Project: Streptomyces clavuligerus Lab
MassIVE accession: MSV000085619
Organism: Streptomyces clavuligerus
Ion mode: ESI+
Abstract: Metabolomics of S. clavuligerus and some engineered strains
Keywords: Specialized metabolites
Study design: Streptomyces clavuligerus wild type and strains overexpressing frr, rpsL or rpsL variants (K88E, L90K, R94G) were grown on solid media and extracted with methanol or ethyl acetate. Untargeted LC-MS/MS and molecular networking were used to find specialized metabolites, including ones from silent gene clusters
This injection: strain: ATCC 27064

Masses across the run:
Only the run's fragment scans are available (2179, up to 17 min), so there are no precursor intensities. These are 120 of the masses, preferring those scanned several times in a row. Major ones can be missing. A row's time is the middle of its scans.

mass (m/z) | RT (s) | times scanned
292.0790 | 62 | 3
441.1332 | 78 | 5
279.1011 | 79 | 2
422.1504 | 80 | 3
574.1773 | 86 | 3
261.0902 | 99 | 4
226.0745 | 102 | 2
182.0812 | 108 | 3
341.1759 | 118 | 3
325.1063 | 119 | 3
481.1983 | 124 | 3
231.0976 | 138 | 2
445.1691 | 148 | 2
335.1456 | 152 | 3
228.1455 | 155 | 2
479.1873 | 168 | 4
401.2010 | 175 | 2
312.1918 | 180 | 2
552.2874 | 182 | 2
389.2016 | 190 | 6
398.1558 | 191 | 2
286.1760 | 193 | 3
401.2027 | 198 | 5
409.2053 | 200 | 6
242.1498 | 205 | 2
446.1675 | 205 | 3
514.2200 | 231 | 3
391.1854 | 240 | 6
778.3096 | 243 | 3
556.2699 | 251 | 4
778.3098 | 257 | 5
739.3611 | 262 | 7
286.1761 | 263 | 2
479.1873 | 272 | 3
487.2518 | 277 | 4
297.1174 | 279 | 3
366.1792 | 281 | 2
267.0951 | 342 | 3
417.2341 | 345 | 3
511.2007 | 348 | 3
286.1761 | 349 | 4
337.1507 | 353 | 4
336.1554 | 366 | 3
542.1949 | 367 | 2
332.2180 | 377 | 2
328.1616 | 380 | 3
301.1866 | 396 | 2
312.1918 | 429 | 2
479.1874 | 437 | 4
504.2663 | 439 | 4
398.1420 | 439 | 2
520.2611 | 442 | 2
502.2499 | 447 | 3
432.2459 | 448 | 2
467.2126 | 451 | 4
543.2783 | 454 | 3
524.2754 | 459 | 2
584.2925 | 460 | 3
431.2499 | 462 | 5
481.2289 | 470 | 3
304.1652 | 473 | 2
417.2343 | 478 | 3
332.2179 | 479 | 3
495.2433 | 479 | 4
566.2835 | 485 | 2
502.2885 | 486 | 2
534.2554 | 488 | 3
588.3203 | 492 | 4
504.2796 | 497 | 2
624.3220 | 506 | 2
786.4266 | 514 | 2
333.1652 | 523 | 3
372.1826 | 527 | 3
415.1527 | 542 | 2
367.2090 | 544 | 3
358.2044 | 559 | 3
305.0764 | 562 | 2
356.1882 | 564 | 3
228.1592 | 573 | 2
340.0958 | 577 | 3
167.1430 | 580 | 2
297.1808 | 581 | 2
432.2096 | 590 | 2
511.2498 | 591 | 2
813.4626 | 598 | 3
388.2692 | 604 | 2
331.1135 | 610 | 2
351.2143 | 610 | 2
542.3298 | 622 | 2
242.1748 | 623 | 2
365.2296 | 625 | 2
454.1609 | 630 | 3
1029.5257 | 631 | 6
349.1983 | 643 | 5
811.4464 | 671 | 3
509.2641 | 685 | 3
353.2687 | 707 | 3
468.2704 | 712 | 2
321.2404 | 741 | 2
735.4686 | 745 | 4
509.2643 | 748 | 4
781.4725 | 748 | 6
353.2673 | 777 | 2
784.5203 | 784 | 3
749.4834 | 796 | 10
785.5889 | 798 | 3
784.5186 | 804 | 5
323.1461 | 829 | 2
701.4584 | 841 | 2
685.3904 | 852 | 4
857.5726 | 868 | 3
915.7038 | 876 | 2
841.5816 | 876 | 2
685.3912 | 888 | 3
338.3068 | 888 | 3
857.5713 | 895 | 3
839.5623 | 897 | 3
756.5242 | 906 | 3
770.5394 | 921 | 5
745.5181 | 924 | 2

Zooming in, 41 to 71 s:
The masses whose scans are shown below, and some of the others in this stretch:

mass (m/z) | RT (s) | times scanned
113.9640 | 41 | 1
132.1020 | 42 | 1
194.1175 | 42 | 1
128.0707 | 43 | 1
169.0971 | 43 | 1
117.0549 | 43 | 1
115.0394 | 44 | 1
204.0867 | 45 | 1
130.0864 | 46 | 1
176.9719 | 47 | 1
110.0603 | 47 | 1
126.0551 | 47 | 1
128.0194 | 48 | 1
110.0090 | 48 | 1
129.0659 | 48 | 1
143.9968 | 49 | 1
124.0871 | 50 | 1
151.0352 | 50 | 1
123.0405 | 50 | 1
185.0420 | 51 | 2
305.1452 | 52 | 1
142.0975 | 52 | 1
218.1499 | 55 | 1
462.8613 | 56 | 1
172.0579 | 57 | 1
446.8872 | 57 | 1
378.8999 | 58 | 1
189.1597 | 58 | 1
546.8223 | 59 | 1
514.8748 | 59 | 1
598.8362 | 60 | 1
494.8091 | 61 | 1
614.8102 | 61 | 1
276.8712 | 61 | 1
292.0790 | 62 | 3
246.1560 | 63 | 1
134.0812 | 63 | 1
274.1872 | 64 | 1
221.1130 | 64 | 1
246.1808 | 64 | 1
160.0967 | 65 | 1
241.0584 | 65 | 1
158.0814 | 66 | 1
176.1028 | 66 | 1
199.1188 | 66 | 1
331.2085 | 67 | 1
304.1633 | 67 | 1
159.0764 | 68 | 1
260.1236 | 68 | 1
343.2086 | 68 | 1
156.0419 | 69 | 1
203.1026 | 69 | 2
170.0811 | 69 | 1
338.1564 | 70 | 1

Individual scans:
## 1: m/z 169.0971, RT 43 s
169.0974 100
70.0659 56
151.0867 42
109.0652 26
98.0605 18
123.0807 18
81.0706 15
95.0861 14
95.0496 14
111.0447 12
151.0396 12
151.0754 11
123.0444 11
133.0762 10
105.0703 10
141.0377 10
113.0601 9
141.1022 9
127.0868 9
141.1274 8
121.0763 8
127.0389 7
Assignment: Ion C8H13N2O2+, likely [M+H]+ of C8H12N2O2; structure open. Confidence 0.81.
Annotated peaks: 169.0974 C8H13N2O2+ (precursor); 151.0867 C8H11N2O+ (loss of H2O); 141.1022 C7H13N2O+ (loss of CO); 133.0762 C8H9N2+ (loss of 2 H2O); 127.0868 C6H11N2O+ (loss of C2H2O); 123.0444 C7H7O2+ (loss of CH6N2); 121.0763 C7H9N2+ (loss of CH4O2); 113.0601 C6H9O2+ (loss of C2H4N2); 111.0447 C6H7O2+ (loss of C2H6N2); 109.0652 C7H9O+ (loss of CH4N2O); 98.0605 C5H8NO+ (loss of C3H5NO); 95.0861 C7H11+ (loss of CH2N2O2); 95.0496 C6H7O+ (loss of C2H6N2O); 81.0706 C6H9+ (loss of C2H4N2O2); 70.0659 C4H8N+ (loss of C4H5NO2)
Chance of each structure for C8H12N2O2 [M+H]+: Cyclo(-Ala-Pro), CC1N=C(O)C2CCCN2C1=O (0.44); N-prop-2-enoylpyrrolidine-2-carboxamide, C=CC(=O)NC(=O)C1CCCN1 (0.05); not listed (0.51)

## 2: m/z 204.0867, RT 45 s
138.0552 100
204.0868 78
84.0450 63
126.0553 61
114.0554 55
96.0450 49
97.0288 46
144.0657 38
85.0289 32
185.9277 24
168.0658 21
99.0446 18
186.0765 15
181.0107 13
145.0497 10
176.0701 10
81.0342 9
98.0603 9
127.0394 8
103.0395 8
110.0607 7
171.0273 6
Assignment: Likely N-acetylglucosamine, CC(=O)NC1C(O)OC(CO)C(O)C1O or a close isomer (C8H15NO6, [M+H-H2O]+). Confidence 0.74. Class: Organooxygen compounds.
Annotated peaks: 204.0868 C8H14NO5+ (precursor); 186.0765 C8H12NO4+ (loss of H2O); 168.0658 C8H10NO3+ (loss of 2 H2O); 145.0497 C6H9O4+ (loss of C2H5NO); 144.0657 C6H10NO3+ (loss of C2H4O2); 138.0552 C7H8NO2+; 127.0394 C6H7O3+ (loss of C2H7NO2); 126.0553 C6H8NO2+ (loss of C2H6O3); 114.0554 C5H8NO2+ (loss of C3H6O3); 110.0607 C6H8NO+ (loss of C2H6O4); 103.0395 C4H7O3+; 99.0446 C5H7O2+; 98.0603 C5H8NO+; 97.0288 C5H5O2+; 96.0450 C5H6NO+; 85.0289 C4H5O2+; 84.0450 C4H6NO+; 81.0342 C5H5O+
Chance of each structure: N-acetylglucosamine, CC(=O)NC1C(O)OC(CO)C(O)C1O as [M+H-H2O]+ (0.25); N-Acetyl-D-Mannosamine, CC(=O)NC(C=O)C(O)C(O)C(O)CO as [M+H-H2O]+ (0.08); CC1=NC2C(O1)OC(CO)C(O)C2O as [M+H]+ (0.05); CC(=O)NC1C(O)C(O)OC(CO)C1O as [M+H-H2O]+ (0.03); not listed (0.59)

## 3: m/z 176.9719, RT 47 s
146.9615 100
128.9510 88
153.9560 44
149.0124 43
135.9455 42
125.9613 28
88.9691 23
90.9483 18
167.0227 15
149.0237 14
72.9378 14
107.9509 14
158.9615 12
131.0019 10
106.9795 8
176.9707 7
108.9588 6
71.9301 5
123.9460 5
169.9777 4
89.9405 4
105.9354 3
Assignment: Probably not a sample metabolite as such: iron adduct ion, FeC4H6N2ONa+. Confidence 0.93.

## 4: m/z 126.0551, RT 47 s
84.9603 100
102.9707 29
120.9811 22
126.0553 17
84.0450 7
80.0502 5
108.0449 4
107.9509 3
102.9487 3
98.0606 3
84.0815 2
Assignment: Ion formula C6H8NO2+; adduct and structure open. Possibly formed in the source. Much of the strong signal is not assigned to this ion.

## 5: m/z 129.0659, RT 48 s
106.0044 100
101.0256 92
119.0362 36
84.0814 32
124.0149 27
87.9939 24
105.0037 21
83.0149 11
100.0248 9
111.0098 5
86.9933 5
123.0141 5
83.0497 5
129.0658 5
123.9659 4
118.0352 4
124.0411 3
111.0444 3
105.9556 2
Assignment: Ion formula probably C5H9N2O2+. Much of the strong signal is not assigned to this ion.

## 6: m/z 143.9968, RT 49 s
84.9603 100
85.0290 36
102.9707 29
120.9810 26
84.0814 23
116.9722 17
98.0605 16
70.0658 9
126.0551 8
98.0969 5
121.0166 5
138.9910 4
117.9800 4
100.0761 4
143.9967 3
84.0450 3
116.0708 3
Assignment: Likely inorganic or metal-containing ion. A better scan would help confirm this. Confidence 0.78.

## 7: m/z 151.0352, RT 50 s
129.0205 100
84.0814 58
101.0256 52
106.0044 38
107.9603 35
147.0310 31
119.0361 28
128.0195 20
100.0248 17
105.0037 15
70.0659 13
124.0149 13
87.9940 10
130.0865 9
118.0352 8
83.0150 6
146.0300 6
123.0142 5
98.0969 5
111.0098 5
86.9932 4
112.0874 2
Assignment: Not annotated.

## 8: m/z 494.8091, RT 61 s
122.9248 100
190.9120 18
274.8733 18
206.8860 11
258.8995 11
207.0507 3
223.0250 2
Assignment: Likely inorganic or metal-containing ion. Confidence 0.80.

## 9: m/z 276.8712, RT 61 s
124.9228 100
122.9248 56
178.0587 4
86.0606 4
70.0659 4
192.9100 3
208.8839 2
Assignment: Likely inorganic or metal-containing ion. Confidence 0.80.

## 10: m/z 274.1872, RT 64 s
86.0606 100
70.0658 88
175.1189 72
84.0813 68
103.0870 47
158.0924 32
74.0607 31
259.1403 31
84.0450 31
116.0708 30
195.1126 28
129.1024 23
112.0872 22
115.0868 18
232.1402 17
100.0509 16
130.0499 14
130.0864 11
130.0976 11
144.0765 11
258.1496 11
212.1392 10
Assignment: Ion C11H24N5O3+, likely [M+H]+ of C11H23N5O3; structure open. Confidence 0.87. Class: Carboxylic acids and derivatives. A better scan would help confirm this.
Annotated peaks: 232.1402 C8H18N5O3+ (loss of C3H6); 212.1392 C10H18N3O2+ (loss of CH6N2O); 195.1126 C10H15N2O2+; 175.1189 C6H15N4O2+ (loss of C5H9NO); 158.0924 C6H12N3O2+; 144.0765 C5H10N3O2+; 130.0976 C5H12N3O+; 130.0864 C6H12NO2+; 130.0499 C5H8NO3+; 129.1024 C6H13N2O+; 116.0708 C5H10NO2+; 115.0868 C5H11N2O+; 112.0872 C5H10N3+; 103.0870 C4H11N2O+; 100.0509 C3H6N3O+; 86.0606 C4H8NO+; 84.0813 C5H10N+; 84.0450 C4H6NO+; 74.0607 C3H8NO+; 70.0658 C4H8N+
Chance of each structure for C11H23N5O3 [M+H]+: Arg-Val, CC(C)C(NC(=O)C(N)CCCNC(=N)N)C(=O)O (0.17); not listed (0.83)

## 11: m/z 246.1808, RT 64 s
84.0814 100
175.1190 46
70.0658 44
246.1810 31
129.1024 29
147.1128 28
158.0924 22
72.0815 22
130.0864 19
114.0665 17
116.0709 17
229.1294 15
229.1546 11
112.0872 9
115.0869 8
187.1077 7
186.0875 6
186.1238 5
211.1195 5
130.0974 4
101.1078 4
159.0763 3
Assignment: [M+H]+ of C11H23N3O3; a weak lead is Lysylvaline, CC(C)C(NC(=O)C(N)CCCCN)C(=O)O or something close to it. Confidence 0.51. Class: Carboxylic acids and derivatives.
Annotated peaks: 246.1810 C11H24N3O3+ (precursor); 229.1546 C11H21N2O3+ (loss of NH3); 187.1077 C8H15N2O3+ (loss of C3H9N); 186.1238 C8H16N3O2+ (loss of C3H8O); 158.0924 C6H12N3O2+ (loss of C5H12O); 147.1128 C6H15N2O2+ (loss of C5H9NO); 130.0974 C5H12N3O+; 130.0864 C6H12NO2+; 129.1024 C6H13N2O+; 116.0709 C5H10NO2+; 115.0869 C5H11N2O+; 114.0665 C4H8N3O+; 112.0872 C5H10N3+; 84.0814 C5H10N+; 72.0815 C4H10N+; 70.0658 C4H8N+
Chance of each structure for C11H23N3O3 [M+H]+: Lysylvaline, CC(C)C(NC(=O)C(N)CCCCN)C(=O)O (0.19); not listed (0.81)

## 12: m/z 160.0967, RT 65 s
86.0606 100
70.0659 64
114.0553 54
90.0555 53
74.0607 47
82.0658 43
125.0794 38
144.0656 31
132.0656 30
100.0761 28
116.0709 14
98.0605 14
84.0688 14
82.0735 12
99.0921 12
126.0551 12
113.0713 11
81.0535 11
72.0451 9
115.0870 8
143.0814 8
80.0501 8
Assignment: Ion C7H14NO3+, likely [M+H]+ of C7H13NO3; structure open. Confidence 0.78.
Annotated peaks: 144.0656 C6H10NO3+ (loss of CH4); 132.0656 C5H10NO3+ (loss of C2H4); 126.0551 C6H8NO2+; 116.0709 C5H10NO2+ (loss of C2H4O); 114.0553 C5H8NO2+ (loss of C2H6O); 100.0761 C5H10NO+ (loss of C2H4O2); 98.0605 C5H8NO+ (loss of C2H6O2); 90.0555 C3H8NO2+ (loss of C4H6O); 86.0606 C4H8NO+ (loss of C3H6O2); 82.0658 C5H8N+ (loss of C2H6O3); 80.0501 C5H6N+; 74.0607 C3H8NO+ (loss of C4H6O2); 72.0451 C3H6NO+ (loss of C4H8O2); 70.0659 C4H8N+ (loss of C3H6O3)

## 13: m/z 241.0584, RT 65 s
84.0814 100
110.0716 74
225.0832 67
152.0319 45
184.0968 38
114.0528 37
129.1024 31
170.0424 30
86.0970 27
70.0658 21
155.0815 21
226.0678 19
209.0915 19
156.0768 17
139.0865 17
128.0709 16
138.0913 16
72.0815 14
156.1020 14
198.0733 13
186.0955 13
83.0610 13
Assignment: Ion formula probably C8H14KN2O4+. Another ion of the same compound would help confirm this.

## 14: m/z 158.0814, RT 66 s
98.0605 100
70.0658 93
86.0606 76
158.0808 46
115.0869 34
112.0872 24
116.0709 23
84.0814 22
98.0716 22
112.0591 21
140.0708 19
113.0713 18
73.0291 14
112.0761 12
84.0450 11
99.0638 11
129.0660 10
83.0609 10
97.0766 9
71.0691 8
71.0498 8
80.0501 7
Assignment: Ion C7H12NO3+, likely [M+H]+ of C7H11NO3; structure open. Confidence 0.77.
Annotated peaks: 158.0808 C7H12NO3+ (precursor); 140.0708 C7H10NO2+ (loss of H2O); 116.0709 C5H10NO2+ (loss of C2H2O); 112.0761 C6H10NO+ (loss of CH2O2); 98.0605 C5H8NO+ (loss of C2H4O2); 86.0606 C4H8NO+ (loss of C3H4O2); 84.0814 C5H10N+ (loss of C2H2O3); 84.0450 C4H6NO+ (loss of C3H6O2); 80.0501 C5H6N+ (loss of C2H6O3); 73.0291 C3H5O2+ (loss of C4H7NO); 71.0498 C4H7O+ (loss of C3H5NO2); 70.0658 C4H8N+ (loss of C3H4O3)

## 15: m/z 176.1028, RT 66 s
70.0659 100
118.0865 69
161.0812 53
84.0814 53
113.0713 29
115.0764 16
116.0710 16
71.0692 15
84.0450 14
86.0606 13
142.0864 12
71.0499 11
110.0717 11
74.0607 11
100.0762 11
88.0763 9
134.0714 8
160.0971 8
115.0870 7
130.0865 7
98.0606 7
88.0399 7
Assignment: [M+H]+ of C6H13N3O3; a weak lead is Citrulline, NC(=O)NCCCC(N)C(=O)O or something close to it. Confidence 0.68. Class: Carboxylic acids and derivatives.
Annotated peaks: 118.0865 C5H12NO2+ (loss of CH2N2O); 116.0710 C5H10NO2+ (loss of CH4N2O); 115.0870 C5H11N2O+ (loss of CH3NO2); 113.0713 C5H9N2O+ (loss of CH5NO2); 110.0717 C5H8N3+; 100.0762 C5H10NO+ (loss of CH4N2O2); 98.0606 C5H8NO+ (loss of CH6N2O2); 88.0763 C4H10NO+ (loss of C2H4N2O2); 88.0399 C3H6NO2+ (loss of C3H8N2O); 86.0606 C4H8NO+ (loss of C2H6N2O2); 84.0814 C5H10N+ (loss of CH4N2O3); 84.0450 C4H6NO+ (loss of C2H8N2O2); 74.0607 C3H8NO+; 71.0499 C4H7O+; 70.0659 C4H8N+
Chance of each structure for C6H13N3O3 [M+H]+: Citrulline, NC(=O)NCCCC(N)C(=O)O (0.25); not listed (0.75)

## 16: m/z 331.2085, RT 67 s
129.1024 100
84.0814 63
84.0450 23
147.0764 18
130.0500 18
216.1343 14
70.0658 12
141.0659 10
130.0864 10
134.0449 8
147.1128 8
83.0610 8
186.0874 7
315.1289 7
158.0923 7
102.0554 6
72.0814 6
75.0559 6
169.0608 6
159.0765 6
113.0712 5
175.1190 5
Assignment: Candidate ion formulas, none certain: C13H27N6O4+ 0.26. Small ions: 158.0923 C6H12N3O2+, 147.1128 C6H15N2O2+, 141.0659 C6H9N2O2+, 130.0864 C6H12NO2+, 130.0500 C5H8NO3+, 129.1024 C6H13N2O+, 102.0554 C4H8NO2+, 84.0814 C5H10N+, 84.0450 C4H6NO+, 83.0610 C4H7N2+, 75.0559 C2H7N2O+, 72.0814 C4H10N+, 70.0658 C4H8N+.

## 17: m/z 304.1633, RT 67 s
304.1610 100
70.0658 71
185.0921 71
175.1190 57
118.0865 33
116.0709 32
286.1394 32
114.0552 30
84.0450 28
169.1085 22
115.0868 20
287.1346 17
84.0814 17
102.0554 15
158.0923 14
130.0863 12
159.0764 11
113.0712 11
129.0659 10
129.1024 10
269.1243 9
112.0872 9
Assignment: Small ions: 169.1085 C7H13N4O+, 159.0764 C6H11N2O3+, 158.0923 C6H12N3O2+, 130.0863 C6H12NO2+, 129.1024 C6H13N2O+, 129.0659 C5H9N2O2+, 118.0865 C5H12NO2+, 116.0709 C5H10NO2+, 115.0868 C5H11N2O+, 114.0552 C5H8NO2+, 113.0712 C5H9N2O+, 112.0872 C5H10N3+, 102.0554 C4H8NO2+, 84.0814 C5H10N+, 84.0450 C4H6NO+.

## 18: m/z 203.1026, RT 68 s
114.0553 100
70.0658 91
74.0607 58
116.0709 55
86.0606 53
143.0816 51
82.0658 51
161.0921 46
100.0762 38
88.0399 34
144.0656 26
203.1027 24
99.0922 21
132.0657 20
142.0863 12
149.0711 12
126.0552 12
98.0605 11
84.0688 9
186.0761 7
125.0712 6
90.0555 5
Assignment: Ion formula C8H15N2O4+; adduct and structure open. Possibly formed in the source. Confidence 0.99.
Annotated peaks: 203.1027 C8H15N2O4+ (precursor); 186.0761 C8H12NO4+ (loss of NH3); 161.0921 C6H13N2O3+ (loss of C2H2O); 149.0711 C8H9N2O+ (loss of 3 H2O); 144.0656 C6H10NO3+ (loss of C2H5NO); 143.0816 C6H11N2O2+ (loss of C2H4O2); 142.0863 C7H12NO2+ (loss of CH3NO2); 132.0657 C5H10NO3+ (loss of C3H5NO); 126.0552 C6H8NO2+ (loss of C2H7NO2); 125.0712 C6H9N2O+ (loss of C2H6O3); 116.0709 C5H10NO2+ (loss of C3H5NO2); 114.0553 C5H8NO2+ (loss of C3H7NO2); 100.0762 C5H10NO+; 99.0922 C5H11N2+; 98.0605 C5H8NO+; 90.0555 C3H8NO2+; 88.0399 C3H6NO2+; 86.0606 C4H8NO+; 82.0658 C5H8N+; 74.0607 C3H8NO+; 70.0658 C4H8N+

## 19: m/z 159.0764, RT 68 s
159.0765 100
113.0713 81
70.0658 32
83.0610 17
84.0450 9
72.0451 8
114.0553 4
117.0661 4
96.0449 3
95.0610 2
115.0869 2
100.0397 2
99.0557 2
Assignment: 5-hydroxyectoine, C6H10N2O3, [M+H]+, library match (level 2). SMILES CC1=NC(C(=O)O)C(O)CN1.
Annotated peaks: 159.0765 C6H11N2O3+ (precursor); 117.0661 C4H9N2O2+ (loss of C2H2O); 113.0713 C5H9N2O+ (loss of CH2O2); 100.0397 C4H6NO2+ (loss of C2H5NO); 99.0557 C4H7N2O+ (loss of C2H4O2); 96.0449 C5H6NO+ (loss of CH5NO2); 95.0610 C5H7N2+ (loss of CH2O2 + H2O); 84.0450 C4H6NO+ (loss of C2H5NO2); 83.0610 C4H7N2+ (loss of C2H4O3); 72.0451 C3H6NO+ (loss of C3H5NO2)

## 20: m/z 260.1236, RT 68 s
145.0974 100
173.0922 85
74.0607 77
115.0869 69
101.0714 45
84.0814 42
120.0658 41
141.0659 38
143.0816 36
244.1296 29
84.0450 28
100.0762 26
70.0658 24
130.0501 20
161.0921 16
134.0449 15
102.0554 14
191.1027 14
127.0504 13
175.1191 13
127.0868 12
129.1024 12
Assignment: Candidate ion formulas, none certain: C10H18N3O5+ 0.22. Small ions: 173.0922 C7H13N2O3+, 161.0921 C6H13N2O3+, 145.0974 C6H13N2O2+, 143.0816 C6H11N2O2+, 141.0659 C6H9N2O2+, 130.0501 C5H8NO3+, 129.1024 C6H13N2O+, 127.0868 C6H11N2O+, 127.0504 C5H7N2O2+, 120.0658 C4H10NO3+, 115.0869 C5H11N2O+, 102.0554 C4H8NO2+, 101.0714 C4H9N2O+, 100.0762 C5H10NO+, 84.0814 C5H10N+, 84.0450 C4H6NO+, 74.0607 C3H8NO+.

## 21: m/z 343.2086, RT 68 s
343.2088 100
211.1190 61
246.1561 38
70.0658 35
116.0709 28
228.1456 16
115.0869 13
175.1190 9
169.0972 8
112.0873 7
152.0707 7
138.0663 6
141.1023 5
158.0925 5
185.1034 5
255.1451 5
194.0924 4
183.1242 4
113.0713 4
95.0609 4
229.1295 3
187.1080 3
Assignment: Ion C14H27N6O4+, likely [M+H]+ of C14H26N6O4; structure open. Confidence 0.99. Class: Polypeptides.
Annotated peaks: 343.2088 C14H27N6O4+ (precursor); 255.1451 C11H19N4O3+ (loss of C3H8N2O); 246.1561 C9H20N5O3+ (loss of C5H7NO); 229.1295 C9H17N4O3+; 228.1456 C9H18N5O2+; 211.1190 C9H15N4O2+; 194.0924 C9H12N3O2+; 187.1080 C8H15N2O3+; 185.1034 C7H13N4O2+; 183.1242 C8H15N4O+; 175.1190 C6H15N4O2+; 169.0972 C8H13N2O2+; 158.0925 C6H12N3O2+; 152.0707 C8H10NO2+; 141.1023 C7H13N2O+; 138.0663 C6H8N3O+; 116.0709 C5H10NO2+; 115.0869 C5H11N2O+; 113.0713 C5H9N2O+; 112.0873 C5H10N3+; 95.0609 C5H7N2+; 70.0658 C4H8N+
Chance of each structure for C14H26N6O4 [M+H]+: Ala-Arg-Pro, CC(N)C(=O)NC(CCCN=C(N)N)C(=O)N1CCCC1C(=O)O (0.44); not listed (0.56)

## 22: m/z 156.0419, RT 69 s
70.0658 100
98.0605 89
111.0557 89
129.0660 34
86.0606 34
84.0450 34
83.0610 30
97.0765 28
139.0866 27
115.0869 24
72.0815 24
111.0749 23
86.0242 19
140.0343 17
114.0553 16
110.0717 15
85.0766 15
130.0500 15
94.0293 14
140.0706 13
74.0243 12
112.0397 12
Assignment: Small ions: 112.0397 C5H6NO2+, 94.0293 C5H4NO+, 86.0242 C3H4NO2+, 84.0450 C4H6NO+, 74.0243 C2H4NO2+.

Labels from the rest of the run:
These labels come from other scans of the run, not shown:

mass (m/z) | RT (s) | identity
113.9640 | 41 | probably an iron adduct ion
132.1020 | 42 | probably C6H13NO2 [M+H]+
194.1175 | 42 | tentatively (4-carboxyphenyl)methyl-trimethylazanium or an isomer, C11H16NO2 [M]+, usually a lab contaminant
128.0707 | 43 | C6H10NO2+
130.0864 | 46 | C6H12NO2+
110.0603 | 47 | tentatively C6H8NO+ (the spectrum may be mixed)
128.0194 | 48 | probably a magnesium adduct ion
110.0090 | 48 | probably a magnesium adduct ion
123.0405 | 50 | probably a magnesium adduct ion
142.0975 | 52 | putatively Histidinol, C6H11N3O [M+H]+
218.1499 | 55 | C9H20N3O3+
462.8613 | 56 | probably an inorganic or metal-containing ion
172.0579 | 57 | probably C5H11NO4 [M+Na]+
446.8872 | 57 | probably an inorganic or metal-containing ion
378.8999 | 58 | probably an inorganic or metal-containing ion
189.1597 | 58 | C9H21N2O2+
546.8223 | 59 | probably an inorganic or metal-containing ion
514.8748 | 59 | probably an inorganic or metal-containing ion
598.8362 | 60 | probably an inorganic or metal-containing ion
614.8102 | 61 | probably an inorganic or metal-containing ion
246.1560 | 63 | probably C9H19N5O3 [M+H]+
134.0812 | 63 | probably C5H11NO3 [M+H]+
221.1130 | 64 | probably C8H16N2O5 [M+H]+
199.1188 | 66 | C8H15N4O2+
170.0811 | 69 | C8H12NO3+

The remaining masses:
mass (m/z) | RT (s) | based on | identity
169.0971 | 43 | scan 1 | probably C8H12N2O2 [M+H]+
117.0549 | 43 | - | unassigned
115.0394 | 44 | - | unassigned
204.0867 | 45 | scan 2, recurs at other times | likely N-acetylglucosamine or an isomer, C8H15NO6 [M+H-H2O]+ (perhaps background, or a peak's tail)
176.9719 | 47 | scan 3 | probably an iron adduct ion
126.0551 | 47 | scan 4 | probably C6H8NO2+ (the spectrum may be mixed)
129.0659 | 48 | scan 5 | tentatively C5H9N2O2+ (the spectrum may be mixed)
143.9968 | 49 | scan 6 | probably an inorganic or metal-containing ion
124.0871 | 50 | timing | probably [M+H-H2O]+ of the molecule that gives 142.0975 (putatively Histidinol)
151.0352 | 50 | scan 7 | unassigned
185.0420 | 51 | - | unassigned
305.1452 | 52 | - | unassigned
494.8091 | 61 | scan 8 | probably an inorganic or metal-containing ion
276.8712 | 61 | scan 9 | probably an inorganic or metal-containing ion
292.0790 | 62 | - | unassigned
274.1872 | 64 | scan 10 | probably C11H23N5O3 [M+H]+
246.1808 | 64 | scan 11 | tentatively Lysylvaline or an isomer, C11H23N3O3 [M+H]+
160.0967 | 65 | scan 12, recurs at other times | probably C7H13NO3 [M+H]+ (perhaps background, or a peak's tail)
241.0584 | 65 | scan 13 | tentatively C8H14KN2O4+
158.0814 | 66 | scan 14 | probably C7H11NO3 [M+H]+
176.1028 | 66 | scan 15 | tentatively Citrulline or an isomer, C6H13N3O3 [M+H]+
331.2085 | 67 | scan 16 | unassigned
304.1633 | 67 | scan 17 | unassigned
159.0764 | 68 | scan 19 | putatively 5-hydroxyectoine, C6H10N2O3 [M+H]+
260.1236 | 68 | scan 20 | unassigned
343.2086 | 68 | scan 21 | probably C14H26N6O4 [M+H]+
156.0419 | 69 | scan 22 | unassigned
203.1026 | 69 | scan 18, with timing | probably [M+H-H2O]+ of the molecule that gives 221.1130 (C8H16N2O5)
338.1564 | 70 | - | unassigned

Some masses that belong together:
- At 52 s, 2 masses probably come from one molecule, putatively Histidinol (C6H11N3O): 142.0975 [M+H]+ and 124.0871 [M+H-H2O]+.
- At 64 s, 2 masses probably come from one molecule, C8H16N2O5: 221.1130 [M+H]+ and 203.1026 [M+H-H2O]+.